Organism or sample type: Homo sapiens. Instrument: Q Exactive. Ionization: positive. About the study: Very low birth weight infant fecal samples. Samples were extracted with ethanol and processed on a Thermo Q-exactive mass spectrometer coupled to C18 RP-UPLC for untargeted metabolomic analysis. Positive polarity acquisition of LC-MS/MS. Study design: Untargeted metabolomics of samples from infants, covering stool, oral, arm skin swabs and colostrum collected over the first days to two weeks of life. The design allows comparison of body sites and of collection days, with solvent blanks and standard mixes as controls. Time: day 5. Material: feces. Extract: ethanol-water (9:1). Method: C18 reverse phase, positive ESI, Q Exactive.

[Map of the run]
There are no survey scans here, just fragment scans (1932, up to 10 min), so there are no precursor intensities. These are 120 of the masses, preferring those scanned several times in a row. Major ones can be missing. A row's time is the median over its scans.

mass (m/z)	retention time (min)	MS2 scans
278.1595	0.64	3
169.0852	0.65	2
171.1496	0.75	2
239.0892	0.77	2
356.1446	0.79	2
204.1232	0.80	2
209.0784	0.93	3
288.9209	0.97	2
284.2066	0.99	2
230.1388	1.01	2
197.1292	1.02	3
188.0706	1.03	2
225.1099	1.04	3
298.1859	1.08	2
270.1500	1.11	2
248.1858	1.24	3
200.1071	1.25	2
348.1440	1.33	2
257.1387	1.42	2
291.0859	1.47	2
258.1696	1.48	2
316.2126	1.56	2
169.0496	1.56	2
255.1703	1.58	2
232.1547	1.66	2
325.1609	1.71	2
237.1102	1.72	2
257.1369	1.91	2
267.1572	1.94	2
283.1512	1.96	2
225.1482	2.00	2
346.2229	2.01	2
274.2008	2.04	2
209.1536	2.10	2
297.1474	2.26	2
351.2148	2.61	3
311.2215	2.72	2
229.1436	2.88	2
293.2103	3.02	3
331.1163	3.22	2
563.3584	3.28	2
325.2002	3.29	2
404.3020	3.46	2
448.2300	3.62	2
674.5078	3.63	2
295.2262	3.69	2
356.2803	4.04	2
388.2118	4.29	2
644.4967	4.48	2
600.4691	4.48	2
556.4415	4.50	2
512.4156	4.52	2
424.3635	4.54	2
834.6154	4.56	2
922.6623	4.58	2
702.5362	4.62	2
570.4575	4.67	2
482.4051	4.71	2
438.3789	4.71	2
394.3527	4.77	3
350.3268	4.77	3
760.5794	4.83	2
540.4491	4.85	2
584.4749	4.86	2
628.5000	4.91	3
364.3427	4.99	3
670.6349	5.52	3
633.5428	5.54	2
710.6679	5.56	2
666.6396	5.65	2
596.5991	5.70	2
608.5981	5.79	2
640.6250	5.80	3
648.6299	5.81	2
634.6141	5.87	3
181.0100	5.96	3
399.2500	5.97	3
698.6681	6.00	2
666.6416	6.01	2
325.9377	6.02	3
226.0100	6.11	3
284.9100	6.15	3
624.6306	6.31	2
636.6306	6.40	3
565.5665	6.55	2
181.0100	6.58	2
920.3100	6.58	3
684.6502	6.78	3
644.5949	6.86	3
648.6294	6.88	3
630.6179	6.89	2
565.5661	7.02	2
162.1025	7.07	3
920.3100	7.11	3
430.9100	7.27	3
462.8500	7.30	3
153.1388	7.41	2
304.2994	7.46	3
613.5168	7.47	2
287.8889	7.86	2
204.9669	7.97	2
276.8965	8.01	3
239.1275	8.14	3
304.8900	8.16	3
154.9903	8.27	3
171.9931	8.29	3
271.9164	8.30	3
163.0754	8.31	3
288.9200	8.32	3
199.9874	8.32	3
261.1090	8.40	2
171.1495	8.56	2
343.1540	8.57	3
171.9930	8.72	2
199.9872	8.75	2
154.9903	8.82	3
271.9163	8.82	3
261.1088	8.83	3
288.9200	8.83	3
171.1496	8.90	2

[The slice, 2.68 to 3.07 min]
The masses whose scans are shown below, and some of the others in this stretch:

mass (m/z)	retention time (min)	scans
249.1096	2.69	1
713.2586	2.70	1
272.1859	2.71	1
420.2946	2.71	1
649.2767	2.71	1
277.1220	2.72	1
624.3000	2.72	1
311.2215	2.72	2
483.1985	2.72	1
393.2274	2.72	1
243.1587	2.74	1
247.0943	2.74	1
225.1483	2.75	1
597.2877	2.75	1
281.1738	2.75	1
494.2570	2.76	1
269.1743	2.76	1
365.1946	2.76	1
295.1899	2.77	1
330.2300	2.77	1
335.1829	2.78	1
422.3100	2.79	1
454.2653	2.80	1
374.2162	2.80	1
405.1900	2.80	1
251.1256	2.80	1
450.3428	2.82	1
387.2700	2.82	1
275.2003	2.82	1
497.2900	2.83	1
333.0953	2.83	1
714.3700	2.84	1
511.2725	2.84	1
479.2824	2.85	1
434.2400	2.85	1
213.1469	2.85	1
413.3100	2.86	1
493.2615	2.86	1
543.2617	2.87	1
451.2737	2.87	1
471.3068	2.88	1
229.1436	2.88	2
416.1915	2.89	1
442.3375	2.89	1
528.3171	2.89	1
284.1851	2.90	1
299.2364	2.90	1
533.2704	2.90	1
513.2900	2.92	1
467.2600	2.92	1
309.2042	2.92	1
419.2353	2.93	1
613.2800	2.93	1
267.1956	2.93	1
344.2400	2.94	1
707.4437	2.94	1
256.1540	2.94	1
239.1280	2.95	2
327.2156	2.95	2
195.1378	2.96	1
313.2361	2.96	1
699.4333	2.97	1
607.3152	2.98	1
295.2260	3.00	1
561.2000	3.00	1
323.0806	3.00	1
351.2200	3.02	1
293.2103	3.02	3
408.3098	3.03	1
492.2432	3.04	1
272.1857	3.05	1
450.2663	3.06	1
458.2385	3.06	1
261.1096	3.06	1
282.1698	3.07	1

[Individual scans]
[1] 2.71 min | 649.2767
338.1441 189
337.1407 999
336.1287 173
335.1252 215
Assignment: Candidate ion formulas, none certain: C33H46O11P+ 0.15. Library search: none.

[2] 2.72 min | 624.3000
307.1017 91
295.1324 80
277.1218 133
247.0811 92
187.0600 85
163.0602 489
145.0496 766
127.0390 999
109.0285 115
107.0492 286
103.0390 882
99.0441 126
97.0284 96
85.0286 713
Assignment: Likely formula C31H42O12 ([M+NH4]+, ion C31H46NO12+).
Assigned peaks: 85.0286 = C4H5O2+ | 97.0284 = C5H5O2+ | 99.0441 = C5H7O2+ | 103.0390 = C4H7O3+ | 107.0492 = C7H7O+ | 109.0285 = C6H5O2+ | 127.0390 = C6H7O3+ | 145.0496 = C6H9O4+ | 163.0602 = C6H11O5+ | 187.0600 = C8H11O5+ | 247.0811 = C10H15O7+ | 277.1218 = C19H17O2+ | 295.1324 = C19H19O3+ | 307.1017 = C12H19O9+
Structure candidates for C31H42O12 [M+NH4]+, most likely first: CC(O)(CC(=O)O)CC(=O)OCC1OC(OC(CCCCc2ccc(O)cc2)CCc2ccc(O)cc2)C(O)C(O)C1O (in silico), p=15% | something else, p=85%

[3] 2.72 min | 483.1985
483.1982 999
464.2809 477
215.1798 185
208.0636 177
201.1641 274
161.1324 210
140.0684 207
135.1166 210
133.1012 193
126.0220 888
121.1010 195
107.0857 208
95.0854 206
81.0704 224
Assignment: By mass alone: 161.1324 C12H17+, 135.1166 C10H15+, 133.1012 C10H13+, 121.1010 C9H13+, 107.0857 C8H11+, 95.0854 C7H11+, 81.0704 C6H9+. No confident formula. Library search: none.

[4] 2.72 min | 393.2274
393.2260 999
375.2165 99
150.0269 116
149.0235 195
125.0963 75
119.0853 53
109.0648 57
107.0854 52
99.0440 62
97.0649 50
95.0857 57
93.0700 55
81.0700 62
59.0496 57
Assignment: Likely formula C22H32O6 ([M+H]+, ion C22H33O6+).
Assigned peaks: 59.0496 = C3H7O+ | 81.0700 = C6H9+ | 93.0700 = C7H9+ | 95.0857 = C7H11+ | 97.0649 = C6H9O+ | 99.0440 = C5H7O2+ | 107.0854 = C8H11+ | 109.0648 = C7H9O+ | 119.0853 = C9H11+ | 125.0963 = C8H13O+ | 149.0235 = C8H5O3+ | 375.2165 = C22H31O5+ (H2O lost) | 393.2260 = C22H33O6+ (precursor)

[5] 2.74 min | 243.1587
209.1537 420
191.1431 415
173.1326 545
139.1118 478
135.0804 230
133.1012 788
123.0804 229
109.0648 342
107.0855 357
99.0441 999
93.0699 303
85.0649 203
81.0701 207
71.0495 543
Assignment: Likely formula C13H22O4 ([M+H]+, ion C13H23O4+).
Assigned peaks: 71.0495 = C4H7O+ | 81.0701 = C6H9+ | 85.0649 = C5H9O+ | 93.0699 = C7H9+ | 99.0441 = C5H7O2+ | 107.0855 = C8H11+ | 109.0648 = C7H9O+ | 123.0804 = C8H11O+ | 133.1012 = C10H13+ | 139.1118 = C9H15O+

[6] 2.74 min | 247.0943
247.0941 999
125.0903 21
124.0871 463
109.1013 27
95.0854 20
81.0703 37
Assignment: Tentative composition C12H16NaO4+.
Assigned peaks: 81.0703 = C6H9+ | 95.0854 = C7H11+ | 109.1013 = C8H13+ | 247.0941 = C12H16NaO4+ (precursor)

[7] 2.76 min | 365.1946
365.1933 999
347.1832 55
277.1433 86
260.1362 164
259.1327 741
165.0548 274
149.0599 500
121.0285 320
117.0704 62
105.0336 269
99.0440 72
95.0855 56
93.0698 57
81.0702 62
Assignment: Tentative composition C20H29O6+. This scan alone may not settle the call.
Assigned peaks: 81.0702 = C6H9+ | 93.0698 = C7H9+ | 95.0855 = C7H11+ | 99.0440 = C5H7O2+ | 105.0336 = C7H5O+ | 117.0704 = C9H9+ | 121.0285 = C7H5O2+ | 149.0599 = C9H9O2+ | 165.0548 = C9H9O3+ | 259.1327 = C16H19O3+ | 277.1433 = C16H21O4+ (C4H8O2 lost) | 347.1832 = C20H27O5+ (H2O lost) | 365.1933 = C20H29O6+ (precursor)

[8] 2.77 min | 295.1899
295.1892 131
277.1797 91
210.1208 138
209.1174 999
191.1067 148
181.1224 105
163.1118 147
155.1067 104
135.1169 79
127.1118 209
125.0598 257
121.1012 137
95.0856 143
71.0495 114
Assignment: Likely formula C17H26O4 ([M+H]+, ion C17H27O4+).
Assigned peaks: 71.0495 = C4H7O+ | 95.0856 = C7H11+ | 121.1012 = C9H13+ | 125.0598 = C7H9O2+ | 127.1118 = C8H15O+ | 135.1169 = C10H15+ | 155.1067 = C9H15O2+ | 163.1118 = C11H15O+ | 181.1224 = C11H17O2+ | 191.1067 = C12H15O2+ | 209.1174 = C12H17O3+ (C5H10O lost) | 277.1797 = C17H25O3+ (H2O lost) | 295.1892 = C17H27O4+ (precursor)

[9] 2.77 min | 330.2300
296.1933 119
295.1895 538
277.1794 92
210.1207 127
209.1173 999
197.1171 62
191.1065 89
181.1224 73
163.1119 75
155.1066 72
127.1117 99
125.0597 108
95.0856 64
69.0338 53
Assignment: Likely formula C17H28O5 ([M+NH4]+, ion C17H32NO5+). Much of the strong signal is not assigned to this ion.

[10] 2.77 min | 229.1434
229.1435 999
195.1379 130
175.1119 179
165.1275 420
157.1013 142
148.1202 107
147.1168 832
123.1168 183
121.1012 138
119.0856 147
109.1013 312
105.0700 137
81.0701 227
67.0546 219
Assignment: Level 3: C12H20O4 | [M+H]+ | FA 12:2;O2 or isomer.
Assigned peaks: 67.0546 = C5H7+ | 81.0701 = C6H9+ | 105.0700 = C8H9+ | 109.1013 = C8H13+ | 119.0856 = C9H11+ | 121.1012 = C9H13+ | 123.1168 = C9H15+ | 147.1168 = C11H15+ | 157.1013 = C12H13+ | 165.1275 = C11H17O+ (CH2O2 + H2O lost) | 175.1119 = C12H15O+ (3 H2O lost) | 229.1435 = C12H21O4+ (precursor)

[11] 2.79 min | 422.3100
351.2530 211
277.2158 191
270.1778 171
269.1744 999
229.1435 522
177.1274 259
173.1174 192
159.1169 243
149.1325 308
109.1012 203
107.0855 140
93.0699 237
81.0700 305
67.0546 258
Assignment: Ion formula C21H44NO7+; adduct and structure open. Likely class: Fatty Acyls.
Assigned peaks: 67.0546 = C5H7+ | 81.0700 = C6H9+ | 93.0699 = C7H9+ | 107.0855 = C8H11+ | 109.1012 = C8H13+ | 149.1325 = C11H17+ | 159.1169 = C12H15+ | 173.1174 = C9H17O3+ | 177.1274 = C12H17O+ | 229.1435 = C12H21O4+ | 277.2158 = C18H29O2+ | 351.2530 = C21H35O4+

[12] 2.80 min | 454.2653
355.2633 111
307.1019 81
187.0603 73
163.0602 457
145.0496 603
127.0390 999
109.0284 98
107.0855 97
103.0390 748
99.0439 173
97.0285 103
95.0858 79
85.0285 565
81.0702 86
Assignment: Likely formula C20H36O10 ([M+NH4]+, ion C20H40NO10+).
Assigned peaks: 81.0702 = C6H9+ | 85.0285 = C4H5O2+ | 95.0858 = C7H11+ | 97.0285 = C5H5O2+ | 99.0439 = C5H7O2+ | 103.0390 = C4H7O3+ | 107.0855 = C8H11+ | 109.0284 = C6H5O2+ | 127.0390 = C6H7O3+ | 145.0496 = C6H9O4+ | 163.0602 = C6H11O5+ | 187.0603 = C8H11O5+
Structure candidates for C20H36O10 [M+NH4]+, most likely first: CCCCCC(CC)OC1OC(COC(=O)CC(C)(O)CC(=O)O)C(O)C(O)C1O, p=16% | CCCCCCCCOC1OC(COC(=O)CC(C)(O)CC(=O)O)C(O)C(O)C1O (in silico), p=3% | something else, p=81%

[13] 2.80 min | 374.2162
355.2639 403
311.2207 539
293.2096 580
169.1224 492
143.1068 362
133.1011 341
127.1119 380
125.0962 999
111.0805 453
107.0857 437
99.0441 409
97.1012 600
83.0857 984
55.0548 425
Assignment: Tentative composition C18H32NO7+.
Assigned peaks: 55.0548 = C4H7+ | 83.0857 = C6H11+ | 97.1012 = C7H13+ | 99.0441 = C5H7O2+ | 107.0857 = C8H11+ | 111.0805 = C7H11O+ | 125.0962 = C8H13O+ | 127.1119 = C8H15O+ | 133.1011 = C10H13+ | 143.1068 = C8H15O2+ | 169.1224 = C10H17O2+

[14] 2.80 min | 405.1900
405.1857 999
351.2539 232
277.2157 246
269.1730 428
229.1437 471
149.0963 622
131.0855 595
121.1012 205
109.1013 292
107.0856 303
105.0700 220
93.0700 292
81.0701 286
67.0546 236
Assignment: By mass alone: 131.0855 C10H11+, 121.1012 C9H13+, 109.1013 C8H13+, 107.0856 C8H11+, 105.0700 C8H9+, 93.0700 C7H9+, 81.0701 C6H9+, 67.0546 C5H7+. Candidate ion formulas, none certain: C22H29O7+ 0.40. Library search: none. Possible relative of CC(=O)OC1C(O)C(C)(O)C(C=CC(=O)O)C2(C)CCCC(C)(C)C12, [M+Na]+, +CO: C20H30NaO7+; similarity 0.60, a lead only.

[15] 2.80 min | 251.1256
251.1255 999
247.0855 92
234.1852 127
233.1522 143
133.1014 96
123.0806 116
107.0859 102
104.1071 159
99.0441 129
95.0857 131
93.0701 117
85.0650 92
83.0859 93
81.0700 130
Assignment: Comes out with scan 10, and together they fit one molecule, C12H20O4, as [M+H]+ there and [M+Na]+ here. So this ion is probably C12H20NaO4+.
Assigned peaks: 81.0700 = C6H9+ | 83.0859 = C6H11+ | 85.0650 = C5H9O+ | 93.0701 = C7H9+ | 95.0857 = C7H11+ | 99.0441 = C5H7O2+ | 107.0859 = C8H11+ | 123.0806 = C8H11O+ | 133.1014 = C10H13+ | 251.1255 = C12H20NaO4+ (precursor)

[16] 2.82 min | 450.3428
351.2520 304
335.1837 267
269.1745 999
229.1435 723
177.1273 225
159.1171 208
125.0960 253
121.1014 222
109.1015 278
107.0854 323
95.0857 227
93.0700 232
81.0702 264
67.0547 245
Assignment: By mass alone: 159.1171 C12H15+, 121.1014 C9H13+, 109.1015 C8H13+, 107.0854 C8H11+, 95.0857 C7H11+, 93.0700 C7H9+, 81.0702 C6H9+, 67.0547 C5H7+. Candidate ion formulas, none certain: C23H48NO7+ 0.26. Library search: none.

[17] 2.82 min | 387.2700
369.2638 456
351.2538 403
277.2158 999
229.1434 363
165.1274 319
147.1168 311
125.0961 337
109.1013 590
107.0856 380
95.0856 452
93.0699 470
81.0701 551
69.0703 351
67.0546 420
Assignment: By mass alone: 147.1168 C11H15+, 109.1013 C8H13+, 107.0856 C8H11+, 95.0856 C7H11+, 93.0699 C7H9+, 81.0701 C6H9+, 69.0703 C5H9+, 67.0546 C5H7+. No confident formula. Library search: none.

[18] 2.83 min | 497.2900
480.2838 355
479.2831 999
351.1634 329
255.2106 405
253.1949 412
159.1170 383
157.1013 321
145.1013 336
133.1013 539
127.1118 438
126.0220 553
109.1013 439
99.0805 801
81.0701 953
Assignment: Candidate ion formulas, none certain: C30H41O6+ 0.67. Under C30H41O6+: peaks explained: 479.2831 C30H39O5+, 255.2106 C19H27+, 253.1949 C19H25+, 159.1170 C12H15+, 157.1013 C12H13+, 145.1013 C11H13+, 133.1013 C10H13+, 127.1118 C8H15O+, 109.1013 C8H13+, 99.0805 C6H11O+, 81.0701 C6H9+. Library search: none.

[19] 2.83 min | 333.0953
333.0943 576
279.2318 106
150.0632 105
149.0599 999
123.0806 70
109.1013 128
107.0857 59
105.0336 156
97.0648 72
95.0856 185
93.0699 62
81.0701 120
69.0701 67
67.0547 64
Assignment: Tentative composition C15H18NaO7+.
Assigned peaks: 67.0547 = C5H7+ | 69.0701 = C5H9+ | 81.0701 = C6H9+ | 93.0699 = C7H9+ | 95.0856 = C7H11+ | 97.0648 = C6H9O+ | 105.0336 = C7H5O+ | 107.0857 = C8H11+ | 109.1013 = C8H13+ | 123.0806 = C8H11O+ | 149.0599 = C9H9O2+ | 333.0943 = C15H18NaO7+ (precursor)

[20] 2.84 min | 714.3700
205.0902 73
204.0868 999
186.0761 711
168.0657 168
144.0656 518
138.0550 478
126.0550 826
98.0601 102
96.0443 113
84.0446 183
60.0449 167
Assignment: Ion formula C35H56NO14+; adduct and structure open.
Assigned peaks: 60.0449 = C2H6NO+ | 84.0446 = C4H6NO+ | 96.0443 = C5H6NO+ | 98.0601 = C5H8NO+ | 126.0550 = C6H8NO2+ | 138.0550 = C7H8NO2+ | 144.0656 = C6H10NO3+ | 168.0657 = C8H10NO3+ | 186.0761 = C8H12NO4+ | 204.0868 = C8H14NO5+

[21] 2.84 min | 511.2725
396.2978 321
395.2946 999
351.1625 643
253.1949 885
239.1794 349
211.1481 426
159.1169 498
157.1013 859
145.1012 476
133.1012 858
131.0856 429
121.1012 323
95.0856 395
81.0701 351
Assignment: Likely formula C27H42O7S ([M+H]+, ion C27H43O7S+).
Assigned peaks: 81.0701 = C6H9+ | 95.0856 = C7H11+ | 121.1012 = C9H13+ | 131.0856 = C10H11+ | 133.1012 = C10H13+ | 145.1012 = C11H13+ | 157.1013 = C12H13+ | 159.1169 = C12H15+ | 211.1481 = C16H19+ | 239.1794 = C18H23+ | 253.1949 = C19H25+ | 351.1625 = C19H27O4S+

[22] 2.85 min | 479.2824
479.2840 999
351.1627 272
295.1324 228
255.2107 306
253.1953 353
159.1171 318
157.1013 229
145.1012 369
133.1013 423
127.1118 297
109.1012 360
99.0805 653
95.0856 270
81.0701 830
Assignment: Tentative composition C27H43O5S+.
Assigned peaks: 81.0701 = C6H9+ | 95.0856 = C7H11+ | 99.0805 = C6H11O+ | 109.1012 = C8H13+ | 127.1118 = C8H15O+ | 133.1013 = C10H13+ | 145.1012 = C11H13+ | 157.1013 = C12H13+ | 159.1171 = C12H15+ | 253.1953 = C19H25+ | 255.2107 = C19H27+ | 351.1627 = C19H27O4S+ | 479.2840 = C27H43O5S+ (precursor)

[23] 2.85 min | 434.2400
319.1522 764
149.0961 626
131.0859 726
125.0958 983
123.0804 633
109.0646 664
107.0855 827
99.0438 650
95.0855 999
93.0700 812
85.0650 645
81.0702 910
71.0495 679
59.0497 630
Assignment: Tentative composition C20H36NO9+. This scan alone may not settle the call.
Assigned peaks: 59.0497 = C3H7O+ | 71.0495 = C4H7O+ | 81.0702 = C6H9+ | 85.0650 = C5H9O+ | 93.0700 = C7H9+ | 95.0855 = C7H11+ | 99.0438 = C5H7O2+ | 107.0855 = C8H11+ | 109.0646 = C7H9O+ | 123.0804 = C8H11O+ | 125.0958 = C8H13O+ | 131.0859 = C10H11+ | 149.0961 = C10H13O+ | 319.1522 = C18H23O5+

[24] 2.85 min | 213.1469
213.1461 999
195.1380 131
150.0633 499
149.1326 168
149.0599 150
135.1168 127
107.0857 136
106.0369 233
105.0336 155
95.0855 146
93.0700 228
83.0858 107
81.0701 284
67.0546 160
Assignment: By mass alone: 149.1326 C11H17+, 135.1168 C10H15+, 107.0857 C8H11+, 95.0855 C7H11+, 93.0700 C7H9+, 83.0858 C6H11+, 81.0701 C6H9+, 67.0546 C5H7+. No confident formula. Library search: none.

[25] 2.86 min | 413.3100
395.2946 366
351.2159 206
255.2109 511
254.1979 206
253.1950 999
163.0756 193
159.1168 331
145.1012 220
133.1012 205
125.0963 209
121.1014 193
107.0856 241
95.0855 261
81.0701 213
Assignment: By mass alone: 159.1168 C12H15+, 145.1012 C11H13+, 133.1012 C10H13+, 121.1014 C9H13+, 107.0856 C8H11+, 95.0855 C7H11+, 81.0701 C6H9+. No confident formula. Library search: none.

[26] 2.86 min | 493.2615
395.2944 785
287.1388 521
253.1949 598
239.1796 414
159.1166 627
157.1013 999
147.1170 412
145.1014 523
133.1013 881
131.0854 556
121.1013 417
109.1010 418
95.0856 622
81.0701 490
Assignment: By mass alone: 159.1166 C12H15+, 157.1013 C12H13+, 147.1170 C11H15+, 145.1014 C11H13+, 133.1013 C10H13+, 131.0854 C10H11+, 121.1013 C9H13+, 109.1010 C8H13+, 95.0856 C7H11+, 81.0701 C6H9+. Candidate ion formulas, none certain: C27H41O6S+ 0.31. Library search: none.

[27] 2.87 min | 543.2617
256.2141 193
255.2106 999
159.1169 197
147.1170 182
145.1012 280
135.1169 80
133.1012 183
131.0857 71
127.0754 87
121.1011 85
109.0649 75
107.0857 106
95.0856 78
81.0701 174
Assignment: Tentative composition C27H43O9S+.
Assigned peaks: 81.0701 = C6H9+ | 95.0856 = C7H11+ | 107.0857 = C8H11+ | 109.0649 = C7H9O+ | 121.1011 = C9H13+ | 127.0754 = C7H11O2+ | 131.0857 = C10H11+ | 133.1012 = C10H13+ | 135.1169 = C10H15+ | 145.1012 = C11H13+ | 147.1170 = C11H15+ | 159.1169 = C12H15+ | 255.2106 = C19H27+

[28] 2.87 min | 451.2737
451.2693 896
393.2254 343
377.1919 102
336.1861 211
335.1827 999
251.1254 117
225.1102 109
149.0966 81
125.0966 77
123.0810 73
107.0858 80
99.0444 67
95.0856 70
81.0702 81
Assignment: Tentative composition C21H40NO9+. What was isolated is the M+1 isotope of that ion.

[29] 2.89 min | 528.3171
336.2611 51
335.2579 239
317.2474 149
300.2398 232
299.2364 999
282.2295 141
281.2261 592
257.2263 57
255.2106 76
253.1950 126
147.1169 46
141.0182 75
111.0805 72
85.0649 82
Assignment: Likely formula C27H42O9 ([M+NH4]+, ion C27H46NO9+).
Assigned peaks: 85.0649 = C5H9O+ | 111.0805 = C7H11O+ | 141.0182 = C6H5O4+ | 147.1169 = C11H15+ | 253.1950 = C19H25+ | 255.2106 = C19H27+ | 257.2263 = C19H29+ | 281.2261 = C21H29+ | 299.2364 = C21H31O+ | 317.2474 = C21H33O2+ | 335.2579 = C21H35O3+

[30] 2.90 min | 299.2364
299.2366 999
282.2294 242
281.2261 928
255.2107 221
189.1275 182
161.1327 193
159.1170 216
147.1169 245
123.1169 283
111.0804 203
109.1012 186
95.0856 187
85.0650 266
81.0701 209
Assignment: Ion formula C21H31O+; adduct and structure open.
Assigned peaks: 81.0701 = C6H9+ | 85.0650 = C5H9O+ | 95.0856 = C7H11+ | 109.1012 = C8H13+ | 111.0804 = C7H11O+ | 123.1169 = C9H15+ | 147.1169 = C11H15+ | 159.1170 = C12H15+ | 161.1327 = C12H17+ | 189.1275 = C13H17O+ | 255.2107 = C19H27+ (C2H4O lost) | 281.2261 = C21H29+ (H2O lost) | 299.2366 = C21H31O+ (precursor)

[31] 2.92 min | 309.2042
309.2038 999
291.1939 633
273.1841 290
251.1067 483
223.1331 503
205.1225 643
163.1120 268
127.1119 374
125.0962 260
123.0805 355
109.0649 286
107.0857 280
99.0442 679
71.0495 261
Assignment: Ion formula C18H29O4+; adduct and structure open.
Assigned peaks: 71.0495 = C4H7O+ | 99.0442 = C5H7O2+ | 107.0857 = C8H11+ | 109.0649 = C7H9O+ | 123.0805 = C8H11O+ | 125.0962 = C8H13O+ | 127.1119 = C8H15O+ | 163.1120 = C11H15O+ | 205.1225 = C13H17O2+ | 223.1331 = C13H19O3+ (C5H10O lost) | 273.1841 = C18H25O2+ (2 H2O lost) | 291.1939 = C18H27O3+ (H2O lost) | 309.2038 = C18H29O4+ (precursor)

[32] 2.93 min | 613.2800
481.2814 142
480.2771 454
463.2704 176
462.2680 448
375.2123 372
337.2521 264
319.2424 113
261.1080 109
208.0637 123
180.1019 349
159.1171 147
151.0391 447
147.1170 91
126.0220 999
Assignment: Likely formula C26H45NO10S2 ([M+NH4]+, ion C26H49N2O10S2+).
Assigned peaks: 126.0220 = C2H8NO3S+ | 147.1170 = C11H15+ | 151.0391 = C8H7O3+ | 159.1171 = C12H15+ | 180.1019 = C10H14NO2+ | 208.0637 = C7H14NO4S+
Structure candidates for C26H45NO10S2 [M+NH4]+, most likely first: CC(CCC(=O)NCCS(=O)(=O)O)C1CCC2C3C(OS(=O)(=O)O)C(O)C4CC(O)CCC4(C)C3CCC12C, p=16% | something else, p=84%

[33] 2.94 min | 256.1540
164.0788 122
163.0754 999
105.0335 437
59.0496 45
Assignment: Likely formula C13H18O4 ([M+NH4]+, ion C13H22NO4+).
Assigned peaks: 59.0496 = C3H7O+ | 105.0335 = C7H5O+ | 163.0754 = C10H11O2+
Structure candidates for C13H18O4 [M+NH4]+, most likely first: 1-(2-hydroxypropoxy)propan-2-yl benzoate, CC(O)COCC(C)OC(=O)c1ccccc1, p=13% | 1-(1-hydroxypropan-2-yloxy)propan-2-yl benzoate, CC(CO)OCC(C)OC(=O)c1ccccc1, p=10% | 2-(2-hydroxypropoxy)propyl benzoate, CC(O)COC(C)COC(=O)c1ccccc1, p=4% | 2-(1-hydroxypropan-2-yloxy)propyl benzoate, CC(CO)OC(C)COC(=O)c1ccccc1, p=3% | something else, p=70%

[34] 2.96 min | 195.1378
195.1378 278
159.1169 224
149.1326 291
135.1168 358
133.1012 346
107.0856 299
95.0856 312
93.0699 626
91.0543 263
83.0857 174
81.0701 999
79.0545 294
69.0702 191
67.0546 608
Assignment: Ion formula C12H19O2+; adduct and structure open.
Assigned peaks: 67.0546 = C5H7+ | 69.0702 = C5H9+ | 79.0545 = C6H7+ | 81.0701 = C6H9+ | 83.0857 = C6H11+ | 91.0543 = C7H7+ | 93.0699 = C7H9+ | 95.0856 = C7H11+ | 107.0856 = C8H11+ (C4H8O2 lost) | 133.1012 = C10H13+ (C2H6O2 lost) | 135.1168 = C10H15+ (C2H4O2 lost) | 149.1326 = C11H17+ (CH2O2 lost) | 159.1169 = C12H15+ (2 H2O lost) | 195.1378 = C12H19O2+ (precursor)

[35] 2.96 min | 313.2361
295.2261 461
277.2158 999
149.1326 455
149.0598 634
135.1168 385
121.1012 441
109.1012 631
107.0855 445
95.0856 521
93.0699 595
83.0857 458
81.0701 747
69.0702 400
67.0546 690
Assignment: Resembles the [M+H-H2O]+ spectrum of FA 18:2;O3 (m/z 311.2217); the precursor differs by +H2. That gives C18H33O4+. Most simply two more hydrogens (a reduced form), position undetermined. The scaffold is a hypothesis.
Assigned peaks: 67.0546 = C5H7+ | 69.0702 = C5H9+ | 81.0701 = C6H9+ | 83.0857 = C6H11+ | 93.0699 = C7H9+ | 95.0856 = C7H11+ | 107.0855 = C8H11+ | 109.1012 = C8H13+ | 121.1012 = C9H13+ | 135.1168 = C10H15+ | 149.1326 = C11H17+ | 277.2158 = C18H29O2+ (2 H2O lost) | 295.2261 = C18H31O3+ (H2O lost)

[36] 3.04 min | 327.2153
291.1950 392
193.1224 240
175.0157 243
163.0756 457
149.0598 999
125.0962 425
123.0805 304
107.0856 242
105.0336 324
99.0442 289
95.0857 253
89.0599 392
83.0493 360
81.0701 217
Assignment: Likely formula C18H30O5 ([M+H]+, ion C18H31O5+).
Assigned peaks: 81.0701 = C6H9+ | 83.0493 = C5H7O+ | 95.0857 = C7H11+ | 99.0442 = C5H7O2+ | 105.0336 = C7H5O+ | 107.0856 = C8H11+ | 123.0805 = C8H11O+ | 125.0962 = C8H13O+ | 149.0598 = C9H9O2+ | 163.0756 = C10H11O2+ | 193.1224 = C12H17O2+ | 291.1950 = C18H27O3+ (2 H2O lost)

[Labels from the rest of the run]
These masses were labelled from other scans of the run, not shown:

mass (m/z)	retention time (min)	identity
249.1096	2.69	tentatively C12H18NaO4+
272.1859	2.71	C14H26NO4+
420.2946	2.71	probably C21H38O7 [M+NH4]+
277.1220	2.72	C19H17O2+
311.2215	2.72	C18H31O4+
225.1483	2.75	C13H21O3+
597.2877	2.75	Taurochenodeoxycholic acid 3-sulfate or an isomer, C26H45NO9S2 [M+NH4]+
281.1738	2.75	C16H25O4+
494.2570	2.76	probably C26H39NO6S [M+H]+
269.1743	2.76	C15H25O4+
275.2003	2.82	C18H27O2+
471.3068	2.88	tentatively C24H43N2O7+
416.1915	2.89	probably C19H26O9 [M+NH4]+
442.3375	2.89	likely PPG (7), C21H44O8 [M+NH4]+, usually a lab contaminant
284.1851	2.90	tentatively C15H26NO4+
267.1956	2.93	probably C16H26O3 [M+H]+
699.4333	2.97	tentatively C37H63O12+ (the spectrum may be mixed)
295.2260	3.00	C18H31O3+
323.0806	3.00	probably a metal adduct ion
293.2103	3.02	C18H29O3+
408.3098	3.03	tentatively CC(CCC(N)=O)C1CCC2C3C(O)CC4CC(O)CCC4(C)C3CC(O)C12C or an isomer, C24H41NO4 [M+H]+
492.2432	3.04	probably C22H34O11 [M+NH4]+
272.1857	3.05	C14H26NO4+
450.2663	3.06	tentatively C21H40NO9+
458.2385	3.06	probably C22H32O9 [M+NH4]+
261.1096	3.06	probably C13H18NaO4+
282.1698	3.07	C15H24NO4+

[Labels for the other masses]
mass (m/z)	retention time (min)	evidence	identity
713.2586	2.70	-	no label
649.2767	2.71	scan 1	no label
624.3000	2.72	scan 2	probably C31H42O12 [M+NH4]+
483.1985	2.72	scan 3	no label
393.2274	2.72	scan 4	probably C22H32O6 [M+H]+
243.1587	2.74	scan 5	probably C13H22O4 [M+H]+
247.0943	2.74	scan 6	tentatively C12H16NaO4+
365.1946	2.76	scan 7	tentatively C20H29O6+
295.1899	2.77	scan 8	probably C17H26O4 [M+H]+
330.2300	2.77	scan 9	probably C17H28O5 [M+NH4]+ (the spectrum may be mixed)
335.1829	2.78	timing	probably [M+Na]+ of the molecule that gives 330.2300 (C17H28O5)
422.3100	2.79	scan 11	C21H44NO7+
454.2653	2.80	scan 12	probably C20H36O10 [M+NH4]+
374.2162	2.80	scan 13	tentatively C18H32NO7+
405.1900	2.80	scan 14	no label
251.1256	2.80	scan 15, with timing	probably [M+Na]+ of the molecule that gives 229.1436 (tentatively FA 12:2;O2 or an isomer)
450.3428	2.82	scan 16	no label
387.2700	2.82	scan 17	no label
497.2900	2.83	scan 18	no label
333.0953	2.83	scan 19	tentatively C15H18NaO7+
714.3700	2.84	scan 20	C35H56NO14+
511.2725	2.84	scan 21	probably C27H42O7S [M+H]+
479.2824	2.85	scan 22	tentatively C27H43O5S+
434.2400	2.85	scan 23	tentatively C20H36NO9+
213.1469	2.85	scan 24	no label
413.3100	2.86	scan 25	no label
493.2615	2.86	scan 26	no label
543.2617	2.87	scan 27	tentatively C27H43O9S+
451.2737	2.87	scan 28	perhaps an isotope peak of C21H40NO9+
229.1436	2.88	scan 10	tentatively FA 12:2;O2 or an isomer, C12H20O4 [M+H]+
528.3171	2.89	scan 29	probably C27H42O9 [M+NH4]+
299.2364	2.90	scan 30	C21H31O+
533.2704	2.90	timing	probably [M+Na]+ of the molecule that gives 528.3171 (C27H42O9)
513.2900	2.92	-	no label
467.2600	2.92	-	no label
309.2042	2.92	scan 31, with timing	probably [M+H-H2O]+ of the molecule that gives 327.2156 (C18H30O5)
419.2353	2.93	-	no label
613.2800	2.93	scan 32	probably C26H45NO10S2 [M+NH4]+
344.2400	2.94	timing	probably [M+NH4]+ of the molecule that gives 327.2156 (C18H30O5)
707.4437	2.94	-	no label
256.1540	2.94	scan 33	probably C13H18O4 [M+NH4]+
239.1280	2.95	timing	probably [M+H]+ of the molecule that gives 256.1540 (C13H18O4)
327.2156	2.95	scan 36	probably C18H30O5 [M+H]+
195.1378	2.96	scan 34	C12H19O2+
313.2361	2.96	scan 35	C18H33O4+
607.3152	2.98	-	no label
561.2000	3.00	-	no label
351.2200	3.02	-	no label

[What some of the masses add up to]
- At 2.77 min, 2 masses probably come from one molecule, C17H28O5: 330.2300 [M+NH4]+ and 335.1829 [M+Na]+.
- At 2.88 min, 2 masses probably come from one molecule, tentatively FA 12:2;O2 or an isomer (C12H20O4): 229.1436 [M+H]+ and 251.1256 [M+Na]+.
- At 2.89 min, 2 masses probably come from one molecule, C27H42O9: 528.3171 [M+NH4]+ and 533.2704 [M+Na]+.
- At 2.94 min, 2 masses probably come from one molecule, C13H18O4: 256.1540 [M+NH4]+ and 239.1280 [M+H]+.
- At 2.95 min, 3 masses probably come from one molecule, C18H30O5: 327.2156 [M+H]+, 344.2400 [M+NH4]+ and 309.2042 [M+H-H2O]+.